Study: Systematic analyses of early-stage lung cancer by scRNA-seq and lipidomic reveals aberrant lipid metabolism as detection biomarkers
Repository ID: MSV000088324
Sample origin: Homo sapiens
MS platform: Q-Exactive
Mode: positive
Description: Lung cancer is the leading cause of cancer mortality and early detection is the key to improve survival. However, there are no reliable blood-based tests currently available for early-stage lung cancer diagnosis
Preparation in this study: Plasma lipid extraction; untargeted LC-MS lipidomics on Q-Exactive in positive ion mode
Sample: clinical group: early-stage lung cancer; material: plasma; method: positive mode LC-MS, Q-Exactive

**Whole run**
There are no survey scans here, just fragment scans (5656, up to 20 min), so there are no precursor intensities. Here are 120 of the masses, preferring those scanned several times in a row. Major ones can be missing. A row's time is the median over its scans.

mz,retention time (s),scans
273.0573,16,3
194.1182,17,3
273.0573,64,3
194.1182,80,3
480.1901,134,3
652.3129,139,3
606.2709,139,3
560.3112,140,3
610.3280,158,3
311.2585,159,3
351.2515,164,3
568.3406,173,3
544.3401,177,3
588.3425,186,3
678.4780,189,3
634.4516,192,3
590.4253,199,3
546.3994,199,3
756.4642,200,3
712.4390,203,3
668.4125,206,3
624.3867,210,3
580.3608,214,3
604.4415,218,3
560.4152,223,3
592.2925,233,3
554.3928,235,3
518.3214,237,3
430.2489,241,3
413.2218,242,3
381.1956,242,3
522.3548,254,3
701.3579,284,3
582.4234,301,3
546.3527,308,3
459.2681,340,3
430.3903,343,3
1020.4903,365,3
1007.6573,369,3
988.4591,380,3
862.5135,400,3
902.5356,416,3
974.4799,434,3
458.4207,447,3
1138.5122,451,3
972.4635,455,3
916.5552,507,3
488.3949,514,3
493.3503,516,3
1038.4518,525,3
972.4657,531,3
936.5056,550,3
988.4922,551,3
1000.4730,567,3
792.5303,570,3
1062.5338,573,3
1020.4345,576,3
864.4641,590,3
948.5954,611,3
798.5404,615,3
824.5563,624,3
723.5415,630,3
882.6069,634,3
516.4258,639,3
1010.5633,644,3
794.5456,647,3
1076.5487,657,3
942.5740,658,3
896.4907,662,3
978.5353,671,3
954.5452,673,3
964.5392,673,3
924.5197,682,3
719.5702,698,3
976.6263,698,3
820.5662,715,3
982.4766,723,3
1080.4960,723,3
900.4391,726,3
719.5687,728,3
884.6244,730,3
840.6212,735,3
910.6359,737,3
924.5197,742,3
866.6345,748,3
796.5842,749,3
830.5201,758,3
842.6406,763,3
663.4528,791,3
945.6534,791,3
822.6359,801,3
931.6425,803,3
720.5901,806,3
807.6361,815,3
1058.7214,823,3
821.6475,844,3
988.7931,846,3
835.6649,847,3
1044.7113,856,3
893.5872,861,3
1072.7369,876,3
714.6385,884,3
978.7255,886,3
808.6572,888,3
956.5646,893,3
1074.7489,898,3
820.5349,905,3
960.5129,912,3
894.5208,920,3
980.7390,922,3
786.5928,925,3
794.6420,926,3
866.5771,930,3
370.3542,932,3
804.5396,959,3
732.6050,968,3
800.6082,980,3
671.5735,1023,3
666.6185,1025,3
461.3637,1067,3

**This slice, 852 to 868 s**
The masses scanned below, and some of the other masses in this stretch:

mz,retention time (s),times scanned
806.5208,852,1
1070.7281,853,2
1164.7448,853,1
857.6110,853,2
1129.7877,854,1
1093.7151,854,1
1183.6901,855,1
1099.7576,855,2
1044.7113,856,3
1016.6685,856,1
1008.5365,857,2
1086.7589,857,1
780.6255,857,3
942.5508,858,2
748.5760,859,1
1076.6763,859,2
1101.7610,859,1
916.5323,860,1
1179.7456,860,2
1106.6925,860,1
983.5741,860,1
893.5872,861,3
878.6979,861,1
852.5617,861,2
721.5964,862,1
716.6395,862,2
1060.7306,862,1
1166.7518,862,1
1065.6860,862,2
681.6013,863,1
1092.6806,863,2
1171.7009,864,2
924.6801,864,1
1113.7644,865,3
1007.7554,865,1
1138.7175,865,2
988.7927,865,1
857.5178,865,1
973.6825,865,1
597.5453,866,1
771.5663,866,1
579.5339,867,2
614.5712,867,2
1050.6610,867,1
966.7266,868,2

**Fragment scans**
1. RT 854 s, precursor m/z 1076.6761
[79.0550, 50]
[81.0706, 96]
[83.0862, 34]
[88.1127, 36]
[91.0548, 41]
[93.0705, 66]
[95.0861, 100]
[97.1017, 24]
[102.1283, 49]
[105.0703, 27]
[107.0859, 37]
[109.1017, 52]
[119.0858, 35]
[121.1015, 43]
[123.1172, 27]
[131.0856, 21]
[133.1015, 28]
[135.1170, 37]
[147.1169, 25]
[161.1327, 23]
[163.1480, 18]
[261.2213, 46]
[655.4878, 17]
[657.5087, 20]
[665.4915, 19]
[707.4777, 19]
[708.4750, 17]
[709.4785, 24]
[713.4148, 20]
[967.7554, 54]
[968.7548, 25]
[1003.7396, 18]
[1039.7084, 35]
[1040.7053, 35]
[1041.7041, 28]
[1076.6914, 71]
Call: Precursor loses HCl to 1040.7053. By mass alone: 133.1015 C10H13+, 123.1172 C9H15+, 121.1015 C9H13+, 119.0858 C9H11+, 109.1017 C8H13+, 107.0859 C8H11+, 105.0703 C8H9+, 102.1283 C6H16N+, 97.1017 C7H13+, 95.0861 C7H11+, 93.0705 C7H9+, 91.0548 C7H7+, 88.1127 C5H14N+, 83.0862 C6H11+, 81.0706 C6H9+, 79.0550 C6H7+. Commonly read as 91.0548 (benzyl or tropylium), though other structures fit.

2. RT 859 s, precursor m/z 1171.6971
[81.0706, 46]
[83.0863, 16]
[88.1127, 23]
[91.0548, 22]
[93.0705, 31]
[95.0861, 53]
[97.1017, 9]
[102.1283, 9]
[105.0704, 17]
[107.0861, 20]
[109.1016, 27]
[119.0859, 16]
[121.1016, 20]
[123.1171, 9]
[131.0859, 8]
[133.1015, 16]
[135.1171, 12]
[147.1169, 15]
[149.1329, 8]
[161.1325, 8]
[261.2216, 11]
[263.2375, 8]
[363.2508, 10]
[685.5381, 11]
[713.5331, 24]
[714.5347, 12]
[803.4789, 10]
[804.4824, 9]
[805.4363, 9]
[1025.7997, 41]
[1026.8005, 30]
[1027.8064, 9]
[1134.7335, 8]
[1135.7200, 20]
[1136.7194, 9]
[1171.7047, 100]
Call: Precursor loses HCl to 1135.7200. By mass alone: 149.1329 C11H17+, 135.1171 C10H15+, 133.1015 C10H13+, 131.0859 C10H11+, 123.1171 C9H15+, 121.1016 C9H13+, 119.0859 C9H11+, 109.1016 C8H13+, 107.0861 C8H11+, 105.0704 C8H9+, 102.1283 C6H16N+, 97.1017 C7H13+, 95.0861 C7H11+, 93.0705 C7H9+, 91.0548 C7H7+, 88.1127 C5H14N+, 83.0863 C6H11+, 81.0706 C6H9+. Commonly read as 91.0548 (benzyl or tropylium), though other structures fit.

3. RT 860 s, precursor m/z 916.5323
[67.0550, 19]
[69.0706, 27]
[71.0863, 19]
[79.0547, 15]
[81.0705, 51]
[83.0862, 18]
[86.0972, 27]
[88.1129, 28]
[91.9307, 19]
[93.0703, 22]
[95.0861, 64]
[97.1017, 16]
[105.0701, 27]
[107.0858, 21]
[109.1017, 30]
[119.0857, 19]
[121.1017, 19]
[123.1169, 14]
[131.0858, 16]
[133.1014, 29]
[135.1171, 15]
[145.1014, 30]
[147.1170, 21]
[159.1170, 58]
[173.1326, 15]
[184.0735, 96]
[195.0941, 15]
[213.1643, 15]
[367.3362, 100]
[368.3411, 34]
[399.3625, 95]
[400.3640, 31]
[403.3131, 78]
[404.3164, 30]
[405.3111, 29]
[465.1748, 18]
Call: By mass alone: 135.1171 C10H15+, 133.1014 C10H13+, 131.0858 C10H11+, 121.1017 C9H13+, 119.0857 C9H11+, 109.1017 C8H13+, 107.0858 C8H11+, 105.0701 C8H9+, 97.1017 C7H13+, 95.0861 C7H11+, 93.0703 C7H9+, 88.1129 C5H14N+, 86.0972 C5H12N+, 83.0862 C6H11+, 81.0705 C6H9+, 79.0547 C6H7+, 71.0863 C5H11+, 69.0706 C5H9+, 67.0550 C5H7+.

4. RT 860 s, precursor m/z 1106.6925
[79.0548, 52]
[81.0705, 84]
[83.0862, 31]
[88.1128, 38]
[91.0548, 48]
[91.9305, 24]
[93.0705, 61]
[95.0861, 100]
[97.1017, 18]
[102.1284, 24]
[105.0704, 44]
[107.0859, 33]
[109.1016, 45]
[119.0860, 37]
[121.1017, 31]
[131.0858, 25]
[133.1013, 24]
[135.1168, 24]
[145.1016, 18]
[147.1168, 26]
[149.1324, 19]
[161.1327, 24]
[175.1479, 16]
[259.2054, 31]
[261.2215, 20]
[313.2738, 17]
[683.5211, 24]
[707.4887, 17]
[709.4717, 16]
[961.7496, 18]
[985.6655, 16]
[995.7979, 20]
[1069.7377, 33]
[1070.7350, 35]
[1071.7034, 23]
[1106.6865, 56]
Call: By mass alone: 145.1016 C11H13+, 131.0858 C10H11+, 121.1017 C9H13+, 119.0860 C9H11+, 109.1016 C8H13+, 107.0859 C8H11+, 105.0704 C8H9+, 102.1284 C6H16N+, 97.1017 C7H13+, 95.0861 C7H11+, 93.0705 C7H9+, 91.0548 C7H7+, 88.1128 C5H14N+, 83.0862 C6H11+, 81.0705 C6H9+, 79.0548 C6H7+. Commonly read as 91.0548 (benzyl or tropylium), though other structures fit.

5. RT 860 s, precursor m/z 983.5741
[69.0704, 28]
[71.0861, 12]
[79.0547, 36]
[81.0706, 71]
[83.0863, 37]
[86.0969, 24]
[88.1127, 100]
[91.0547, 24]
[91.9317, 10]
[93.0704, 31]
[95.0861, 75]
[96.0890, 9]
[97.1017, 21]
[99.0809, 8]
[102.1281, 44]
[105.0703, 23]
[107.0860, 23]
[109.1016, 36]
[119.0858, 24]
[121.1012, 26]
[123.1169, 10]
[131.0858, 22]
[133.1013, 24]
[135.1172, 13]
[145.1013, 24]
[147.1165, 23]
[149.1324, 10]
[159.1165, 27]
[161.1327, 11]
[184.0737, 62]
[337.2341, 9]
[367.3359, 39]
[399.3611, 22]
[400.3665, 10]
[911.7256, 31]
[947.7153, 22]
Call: By mass alone: 135.1172 C10H15+, 131.0858 C10H11+, 119.0858 C9H11+, 109.1016 C8H13+, 107.0860 C8H11+, 105.0703 C8H9+, 102.1281 C6H16N+, 97.1017 C7H13+, 95.0861 C7H11+, 93.0704 C7H9+, 91.0547 C7H7+, 88.1127 C5H14N+, 86.0969 C5H12N+, 83.0863 C6H11+, 81.0706 C6H9+, 79.0547 C6H7+, 71.0861 C5H11+, 69.0704 C5H9+. Commonly read as 91.0547 (benzyl or tropylium), though other structures fit.

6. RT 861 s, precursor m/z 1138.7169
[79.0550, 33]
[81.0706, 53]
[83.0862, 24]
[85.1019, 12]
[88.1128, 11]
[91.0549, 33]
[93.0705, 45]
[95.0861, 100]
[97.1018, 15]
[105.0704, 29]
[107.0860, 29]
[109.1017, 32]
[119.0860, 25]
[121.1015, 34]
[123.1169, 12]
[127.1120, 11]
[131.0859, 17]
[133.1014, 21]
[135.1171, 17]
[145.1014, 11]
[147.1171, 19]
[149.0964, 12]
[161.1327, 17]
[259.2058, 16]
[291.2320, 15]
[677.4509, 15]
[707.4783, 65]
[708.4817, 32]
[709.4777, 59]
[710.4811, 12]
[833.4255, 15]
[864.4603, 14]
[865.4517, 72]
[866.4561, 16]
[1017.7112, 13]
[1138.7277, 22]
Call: By mass alone: 147.1171 C11H15+, 135.1171 C10H15+, 133.1014 C10H13+, 131.0859 C10H11+, 121.1015 C9H13+, 119.0860 C9H11+, 109.1017 C8H13+, 107.0860 C8H11+, 105.0704 C8H9+, 97.1018 C7H13+, 95.0861 C7H11+, 93.0705 C7H9+, 91.0549 C7H7+, 88.1128 C5H14N+, 85.1019 C6H13+, 83.0862 C6H11+, 81.0706 C6H9+, 79.0550 C6H7+. Commonly read as 91.0549 (benzyl or tropylium), though other structures fit.

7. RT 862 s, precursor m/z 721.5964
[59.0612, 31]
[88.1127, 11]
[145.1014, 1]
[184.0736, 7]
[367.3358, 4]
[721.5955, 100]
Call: Composition C42H82NaO7+; not identified further. Another ion of the same compound would help confirm this.

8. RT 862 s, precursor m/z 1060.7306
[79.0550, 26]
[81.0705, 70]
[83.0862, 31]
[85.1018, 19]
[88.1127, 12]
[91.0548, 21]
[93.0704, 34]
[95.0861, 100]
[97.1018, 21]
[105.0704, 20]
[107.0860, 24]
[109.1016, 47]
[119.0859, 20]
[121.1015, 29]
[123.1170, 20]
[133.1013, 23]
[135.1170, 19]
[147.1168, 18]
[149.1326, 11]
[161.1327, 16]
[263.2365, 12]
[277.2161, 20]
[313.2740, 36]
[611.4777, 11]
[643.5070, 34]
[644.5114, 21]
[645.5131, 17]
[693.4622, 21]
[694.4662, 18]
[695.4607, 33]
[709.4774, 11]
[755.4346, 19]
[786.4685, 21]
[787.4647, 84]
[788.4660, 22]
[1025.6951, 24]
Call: Precursor loses H2O + NH3 to 1025.6951. By mass alone: 121.1015 C9H13+, 119.0859 C9H11+, 109.1016 C8H13+, 107.0860 C8H11+, 105.0704 C8H9+, 97.1018 C7H13+, 95.0861 C7H11+, 93.0704 C7H9+, 91.0548 C7H7+, 88.1127 C5H14N+, 85.1018 C6H13+, 83.0862 C6H11+, 81.0705 C6H9+, 79.0550 C6H7+. Commonly read as 91.0548 (benzyl or tropylium), though other structures fit.

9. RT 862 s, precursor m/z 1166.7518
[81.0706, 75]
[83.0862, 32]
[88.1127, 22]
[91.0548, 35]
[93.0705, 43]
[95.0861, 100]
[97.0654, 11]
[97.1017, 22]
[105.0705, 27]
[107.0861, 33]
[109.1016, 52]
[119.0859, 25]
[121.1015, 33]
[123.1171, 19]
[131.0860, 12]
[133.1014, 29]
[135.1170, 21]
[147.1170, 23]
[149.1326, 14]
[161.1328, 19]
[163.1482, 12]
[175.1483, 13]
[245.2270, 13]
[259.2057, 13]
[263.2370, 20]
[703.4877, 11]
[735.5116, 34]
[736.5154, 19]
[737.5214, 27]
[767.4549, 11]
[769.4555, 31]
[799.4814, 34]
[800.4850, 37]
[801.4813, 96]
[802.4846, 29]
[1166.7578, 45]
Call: By mass alone: 133.1014 C10H13+, 131.0860 C10H11+, 123.1171 C9H15+, 121.1015 C9H13+, 119.0859 C9H11+, 109.1016 C8H13+, 107.0861 C8H11+, 105.0705 C8H9+, 97.1017 C7H13+, 95.0861 C7H11+, 93.0705 C7H9+, 91.0548 C7H7+, 88.1127 C5H14N+, 83.0862 C6H11+, 81.0706 C6H9+. Commonly read as 91.0548 (benzyl or tropylium), though other structures fit.

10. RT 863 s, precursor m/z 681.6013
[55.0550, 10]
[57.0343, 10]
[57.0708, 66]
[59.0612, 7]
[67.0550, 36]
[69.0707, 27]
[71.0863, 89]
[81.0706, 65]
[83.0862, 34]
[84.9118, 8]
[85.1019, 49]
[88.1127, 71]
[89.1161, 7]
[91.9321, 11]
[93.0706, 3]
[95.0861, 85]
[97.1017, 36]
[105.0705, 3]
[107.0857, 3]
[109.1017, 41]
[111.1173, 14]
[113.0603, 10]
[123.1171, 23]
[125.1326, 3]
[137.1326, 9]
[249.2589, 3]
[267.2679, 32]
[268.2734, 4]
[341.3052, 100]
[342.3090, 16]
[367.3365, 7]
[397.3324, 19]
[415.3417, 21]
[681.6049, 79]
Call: Ion formula probably C42H81O6+. This scan alone may not settle the call.
Peaks: 55.0550 = C4H7+; 57.0343 = C3H5O+; 57.0708 = C4H9+; 67.0550 = C5H7+; 69.0707 = C5H9+; 71.0863 = C5H11+; 81.0706 = C6H9+; 83.0862 = C6H11+; 85.1019 = C6H13+; 95.0861 = C7H11+; 97.1017 = C7H13+; 109.1017 = C8H13+; 111.1173 = C8H15+; 113.0603 = C6H9O2+; 123.1171 = C9H15+; 137.1326 = C10H17+; 267.2679 = C18H35O+; 341.3052 = C21H41O3+; 367.3365 = C27H43+; 397.3324 = C24H45O4+; 415.3417 = C24H47O5+; 681.6049 = C42H81O6+ (precursor)

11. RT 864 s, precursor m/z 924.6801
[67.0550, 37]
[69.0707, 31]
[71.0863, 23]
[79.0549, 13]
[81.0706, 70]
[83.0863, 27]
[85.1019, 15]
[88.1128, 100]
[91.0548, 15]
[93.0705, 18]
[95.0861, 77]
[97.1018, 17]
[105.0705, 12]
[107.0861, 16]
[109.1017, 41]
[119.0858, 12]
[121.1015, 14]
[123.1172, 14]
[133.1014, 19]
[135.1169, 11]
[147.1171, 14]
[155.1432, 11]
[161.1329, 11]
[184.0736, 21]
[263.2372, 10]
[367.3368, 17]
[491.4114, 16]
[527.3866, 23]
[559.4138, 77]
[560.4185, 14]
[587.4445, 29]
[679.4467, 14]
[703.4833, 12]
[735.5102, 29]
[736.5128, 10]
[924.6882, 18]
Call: Likely the lipid PC O-46:7 (C54H96NO7P, [M+Na]+). Another ion of the same compound would help confirm this.
Peaks: 67.0550 = C5H7+; 69.0707 = C5H9+; 71.0863 = C5H11+; 79.0549 = C6H7+; 81.0706 = C6H9+; 83.0863 = C6H11+; 85.1019 = C6H13+; 88.1128 = C5H14N+; 91.0548 = C7H7+; 93.0705 = C7H9+; 95.0861 = C7H11+; 97.1018 = C7H13+; 105.0705 = C8H9+; 107.0861 = C8H11+; 109.1017 = C8H13+; 119.0858 = C9H11+; 121.1015 = C9H13+; 123.1172 = C9H15+; 133.1014 = C10H13+; 135.1169 = C10H15+; 147.1171 = C11H15+; 155.1432 = C10H19O+; 161.1329 = C12H17+; 679.4467 = C40H65NaO5P+; 735.5102 = C44H73NaO5P+; 924.6882 = C54H96NNaO7P+ (precursor)

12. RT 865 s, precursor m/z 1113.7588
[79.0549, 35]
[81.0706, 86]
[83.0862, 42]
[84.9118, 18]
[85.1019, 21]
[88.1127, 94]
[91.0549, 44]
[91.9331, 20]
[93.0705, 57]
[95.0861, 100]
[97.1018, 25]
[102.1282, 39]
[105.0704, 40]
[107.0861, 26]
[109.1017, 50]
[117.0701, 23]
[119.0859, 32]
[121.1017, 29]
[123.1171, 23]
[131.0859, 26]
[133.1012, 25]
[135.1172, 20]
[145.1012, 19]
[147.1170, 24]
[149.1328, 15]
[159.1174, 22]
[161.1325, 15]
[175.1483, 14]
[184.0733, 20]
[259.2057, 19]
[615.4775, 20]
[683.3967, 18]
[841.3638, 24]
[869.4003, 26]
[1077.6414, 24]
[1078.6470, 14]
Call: By mass alone: 159.1174 C12H15+, 149.1328 C11H17+, 135.1172 C10H15+, 131.0859 C10H11+, 123.1171 C9H15+, 121.1017 C9H13+, 119.0859 C9H11+, 117.0701 C9H9+, 109.1017 C8H13+, 107.0861 C8H11+, 105.0704 C8H9+, 102.1282 C6H16N+, 97.1018 C7H13+, 95.0861 C7H11+, 93.0705 C7H9+, 91.0549 C7H7+, 88.1127 C5H14N+, 85.1019 C6H13+, 83.0862 C6H11+, 81.0706 C6H9+, 79.0549 C6H7+. Commonly read as 91.0549 (benzyl or tropylium), though other structures fit.

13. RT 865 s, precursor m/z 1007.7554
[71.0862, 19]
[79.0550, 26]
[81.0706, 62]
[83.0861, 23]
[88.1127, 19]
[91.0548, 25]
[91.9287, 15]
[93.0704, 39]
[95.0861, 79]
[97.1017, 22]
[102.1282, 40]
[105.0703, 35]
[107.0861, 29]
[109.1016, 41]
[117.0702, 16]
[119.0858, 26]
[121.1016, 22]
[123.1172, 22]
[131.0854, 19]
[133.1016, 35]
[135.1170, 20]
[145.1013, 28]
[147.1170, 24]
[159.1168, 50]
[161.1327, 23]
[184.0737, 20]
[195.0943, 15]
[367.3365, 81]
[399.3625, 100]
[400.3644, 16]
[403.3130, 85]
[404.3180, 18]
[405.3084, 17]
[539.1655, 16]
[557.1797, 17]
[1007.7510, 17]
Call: By mass alone: 133.1016 C10H13+, 123.1172 C9H15+, 121.1016 C9H13+, 119.0858 C9H11+, 117.0702 C9H9+, 109.1016 C8H13+, 107.0861 C8H11+, 105.0703 C8H9+, 102.1282 C6H16N+, 97.1017 C7H13+, 95.0861 C7H11+, 93.0704 C7H9+, 91.0548 C7H7+, 88.1127 C5H14N+, 83.0861 C6H11+, 81.0706 C6H9+, 79.0550 C6H7+, 71.0862 C5H11+. Commonly read as 91.0548 (benzyl or tropylium), though other structures fit.

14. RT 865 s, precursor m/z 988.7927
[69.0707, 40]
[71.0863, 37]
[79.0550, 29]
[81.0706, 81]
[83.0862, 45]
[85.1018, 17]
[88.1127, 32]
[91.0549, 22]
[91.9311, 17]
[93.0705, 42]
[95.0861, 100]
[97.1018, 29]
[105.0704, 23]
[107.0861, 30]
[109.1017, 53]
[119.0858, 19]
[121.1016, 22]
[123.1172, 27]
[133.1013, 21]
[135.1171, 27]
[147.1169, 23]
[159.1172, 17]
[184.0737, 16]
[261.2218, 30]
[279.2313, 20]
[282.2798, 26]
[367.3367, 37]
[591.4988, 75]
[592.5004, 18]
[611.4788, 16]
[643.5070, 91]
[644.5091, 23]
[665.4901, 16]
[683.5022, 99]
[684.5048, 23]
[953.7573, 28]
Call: Precursor loses H2O + NH3 to 953.7573. By mass alone: 159.1172 C12H15+, 135.1171 C10H15+, 123.1172 C9H15+, 121.1016 C9H13+, 119.0858 C9H11+, 109.1017 C8H13+, 107.0861 C8H11+, 105.0704 C8H9+, 97.1018 C7H13+, 95.0861 C7H11+, 93.0705 C7H9+, 91.0549 C7H7+, 88.1127 C5H14N+, 85.1018 C6H13+, 83.0862 C6H11+, 81.0706 C6H9+, 79.0550 C6H7+, 71.0863 C5H11+, 69.0707 C5H9+. Commonly read as 91.0549 (benzyl or tropylium), though other structures fit.

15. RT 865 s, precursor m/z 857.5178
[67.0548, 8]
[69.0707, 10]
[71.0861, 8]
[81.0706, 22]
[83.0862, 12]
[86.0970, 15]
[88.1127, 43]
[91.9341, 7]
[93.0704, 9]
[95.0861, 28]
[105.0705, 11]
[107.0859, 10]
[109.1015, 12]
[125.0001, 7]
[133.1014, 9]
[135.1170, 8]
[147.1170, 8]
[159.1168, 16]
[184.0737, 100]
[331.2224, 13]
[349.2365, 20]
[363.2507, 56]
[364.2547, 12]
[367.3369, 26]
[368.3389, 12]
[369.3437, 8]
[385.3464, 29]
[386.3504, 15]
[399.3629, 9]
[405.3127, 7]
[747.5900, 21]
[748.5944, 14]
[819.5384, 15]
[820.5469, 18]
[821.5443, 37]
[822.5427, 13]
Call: Precursor loses HCl to 821.5443. By mass alone: 133.1014 C10H13+, 109.1015 C8H13+, 107.0859 C8H11+, 105.0705 C8H9+, 95.0861 C7H11+, 93.0704 C7H9+, 88.1127 C5H14N+, 86.0970 C5H12N+, 83.0862 C6H11+, 81.0706 C6H9+, 71.0861 C5H11+, 69.0707 C5H9+, 67.0548 C5H7+.

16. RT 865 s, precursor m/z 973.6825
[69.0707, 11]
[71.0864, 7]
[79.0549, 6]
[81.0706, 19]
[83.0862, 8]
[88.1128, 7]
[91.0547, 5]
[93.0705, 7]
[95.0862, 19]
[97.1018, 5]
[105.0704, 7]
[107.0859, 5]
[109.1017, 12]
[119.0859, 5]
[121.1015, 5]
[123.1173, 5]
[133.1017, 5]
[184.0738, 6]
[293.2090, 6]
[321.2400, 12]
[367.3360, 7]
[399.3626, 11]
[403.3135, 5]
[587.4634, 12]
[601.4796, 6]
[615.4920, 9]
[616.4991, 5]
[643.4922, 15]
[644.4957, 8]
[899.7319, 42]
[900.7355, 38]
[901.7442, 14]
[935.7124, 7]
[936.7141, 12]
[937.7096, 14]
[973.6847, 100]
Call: Precursor loses HCl to 937.7096. By mass alone: 133.1017 C10H13+, 123.1173 C9H15+, 121.1015 C9H13+, 119.0859 C9H11+, 109.1017 C8H13+, 107.0859 C8H11+, 105.0704 C8H9+, 97.1018 C7H13+, 95.0862 C7H11+, 93.0705 C7H9+, 91.0547 C7H7+, 88.1128 C5H14N+, 83.0862 C6H11+, 81.0706 C6H9+, 79.0549 C6H7+, 71.0864 C5H11+, 69.0707 C5H9+.

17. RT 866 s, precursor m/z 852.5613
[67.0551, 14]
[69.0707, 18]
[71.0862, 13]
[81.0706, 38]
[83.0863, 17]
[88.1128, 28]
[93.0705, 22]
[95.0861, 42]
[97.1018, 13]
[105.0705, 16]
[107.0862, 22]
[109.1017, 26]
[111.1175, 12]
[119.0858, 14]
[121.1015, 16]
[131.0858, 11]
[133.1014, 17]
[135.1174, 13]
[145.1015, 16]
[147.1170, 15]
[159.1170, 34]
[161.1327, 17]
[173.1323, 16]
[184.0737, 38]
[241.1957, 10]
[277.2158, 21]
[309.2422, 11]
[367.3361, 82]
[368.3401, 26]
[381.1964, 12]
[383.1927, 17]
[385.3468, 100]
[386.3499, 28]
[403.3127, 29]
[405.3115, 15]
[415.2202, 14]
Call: By mass alone: 145.1015 C11H13+, 135.1174 C10H15+, 133.1014 C10H13+, 131.0858 C10H11+, 121.1015 C9H13+, 119.0858 C9H11+, 111.1175 C8H15+, 109.1017 C8H13+, 107.0862 C8H11+, 105.0705 C8H9+, 97.1018 C7H13+, 95.0861 C7H11+, 93.0705 C7H9+, 88.1128 C5H14N+, 83.0863 C6H11+, 81.0706 C6H9+, 71.0862 C5H11+, 69.0707 C5H9+, 67.0551 C5H7+.

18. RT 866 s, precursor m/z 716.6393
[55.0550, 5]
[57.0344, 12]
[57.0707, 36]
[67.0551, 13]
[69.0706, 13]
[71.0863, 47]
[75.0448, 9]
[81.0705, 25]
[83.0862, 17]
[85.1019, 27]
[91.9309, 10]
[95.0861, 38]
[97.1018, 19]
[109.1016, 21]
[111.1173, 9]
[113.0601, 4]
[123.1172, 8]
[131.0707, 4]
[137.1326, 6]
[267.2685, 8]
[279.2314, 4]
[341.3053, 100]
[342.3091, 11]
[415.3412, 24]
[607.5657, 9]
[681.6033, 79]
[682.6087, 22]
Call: Likely formula C42H82O7 ([M+NH4]+, ion C42H86NO7+).
Peaks: 55.0550 = C4H7+; 57.0344 = C3H5O+; 57.0707 = C4H9+; 67.0551 = C5H7+; 69.0706 = C5H9+; 71.0863 = C5H11+; 75.0448 = C3H7O2+; 81.0705 = C6H9+; 83.0862 = C6H11+; 85.1019 = C6H13+; 95.0861 = C7H11+; 97.1018 = C7H13+; 109.1016 = C8H13+; 111.1173 = C8H15+; 123.1172 = C9H15+; 131.0707 = C6H11O3+; 137.1326 = C10H17+; 267.2685 = C18H35O+; 341.3053 = C21H41O3+; 415.3412 = C24H47O5+; 607.5657 = C39H75O4+; 681.6033 = C42H81O6+ loss of H2O + NH3
Ranked candidates for C42H82O7 [M+NH4]+: CCCCCCCCCCCCCCCCCC(=O)OCC(O)COCC(O)COC(=O)CCCCCCCCCCCCCCCCC (0.09); CCCCCCCCCCCCCCCCCC(=O)OCC(COCC(O)CO)OC(=O)CCCCCCCCCCCCCCCCC (0.07); CCCCCCCCCCCCCCCCCC(=O)OCC(O)COCC(CO)OC(=O)CCCCCCCCCCCCCCCCC (0.05); CCCCCCCCCCCCCCCCCC(=O)OC(CO)COCC(CO)OC(=O)CCCCCCCCCCCCCCCCC (0.03); not listed (0.76)

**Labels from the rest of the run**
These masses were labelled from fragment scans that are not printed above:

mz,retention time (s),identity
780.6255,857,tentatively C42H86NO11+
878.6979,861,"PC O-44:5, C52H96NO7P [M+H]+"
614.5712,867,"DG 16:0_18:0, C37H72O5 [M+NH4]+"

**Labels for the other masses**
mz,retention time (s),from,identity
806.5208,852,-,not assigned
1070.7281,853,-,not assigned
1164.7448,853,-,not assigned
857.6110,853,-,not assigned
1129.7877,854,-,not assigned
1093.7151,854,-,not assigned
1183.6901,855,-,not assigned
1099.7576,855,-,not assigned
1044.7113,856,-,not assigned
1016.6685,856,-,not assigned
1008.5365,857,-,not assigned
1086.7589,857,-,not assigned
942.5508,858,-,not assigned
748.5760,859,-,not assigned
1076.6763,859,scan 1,not assigned
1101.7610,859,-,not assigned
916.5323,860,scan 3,not assigned
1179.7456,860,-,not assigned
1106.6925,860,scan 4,not assigned
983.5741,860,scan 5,not assigned
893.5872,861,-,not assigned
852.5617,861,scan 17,not assigned
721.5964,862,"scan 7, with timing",probably [M+Na]+ of the molecule that gives 716.6395 (C42H82O7)
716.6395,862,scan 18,probably C42H82O7 [M+NH4]+
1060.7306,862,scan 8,not assigned
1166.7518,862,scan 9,not assigned
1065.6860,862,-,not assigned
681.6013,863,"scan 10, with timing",probably [M+H-H2O]+ of the molecule that gives 716.6395 (C42H82O7)
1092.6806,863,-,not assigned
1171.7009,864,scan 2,not assigned
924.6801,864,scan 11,"likely PC O-46:7, C54H96NO7P [M+Na]+"
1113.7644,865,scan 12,not assigned
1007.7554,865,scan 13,not assigned
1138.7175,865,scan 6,not assigned
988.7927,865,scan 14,not assigned
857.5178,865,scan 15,not assigned
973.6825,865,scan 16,not assigned
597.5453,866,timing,probably [M+H]+ of the molecule that gives 614.5712 (DG 16:0_18:0)
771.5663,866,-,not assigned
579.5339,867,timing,probably [M+H-H2O]+ of the molecule that gives 614.5712 (DG 16:0_18:0)
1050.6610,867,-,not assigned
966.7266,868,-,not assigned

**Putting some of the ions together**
- At 862 s, 3 masses probably come from one molecule, C42H82O7: 716.6395 [M+NH4]+, 721.5964 [M+Na]+ and 681.6013 [M+H-H2O]+.
- At 867 s, 3 masses probably come from one molecule, DG 16:0_18:0 (C37H72O5): 614.5712 [M+NH4]+, 597.5453 [M+H]+ and 579.5339 [M+H-H2O]+.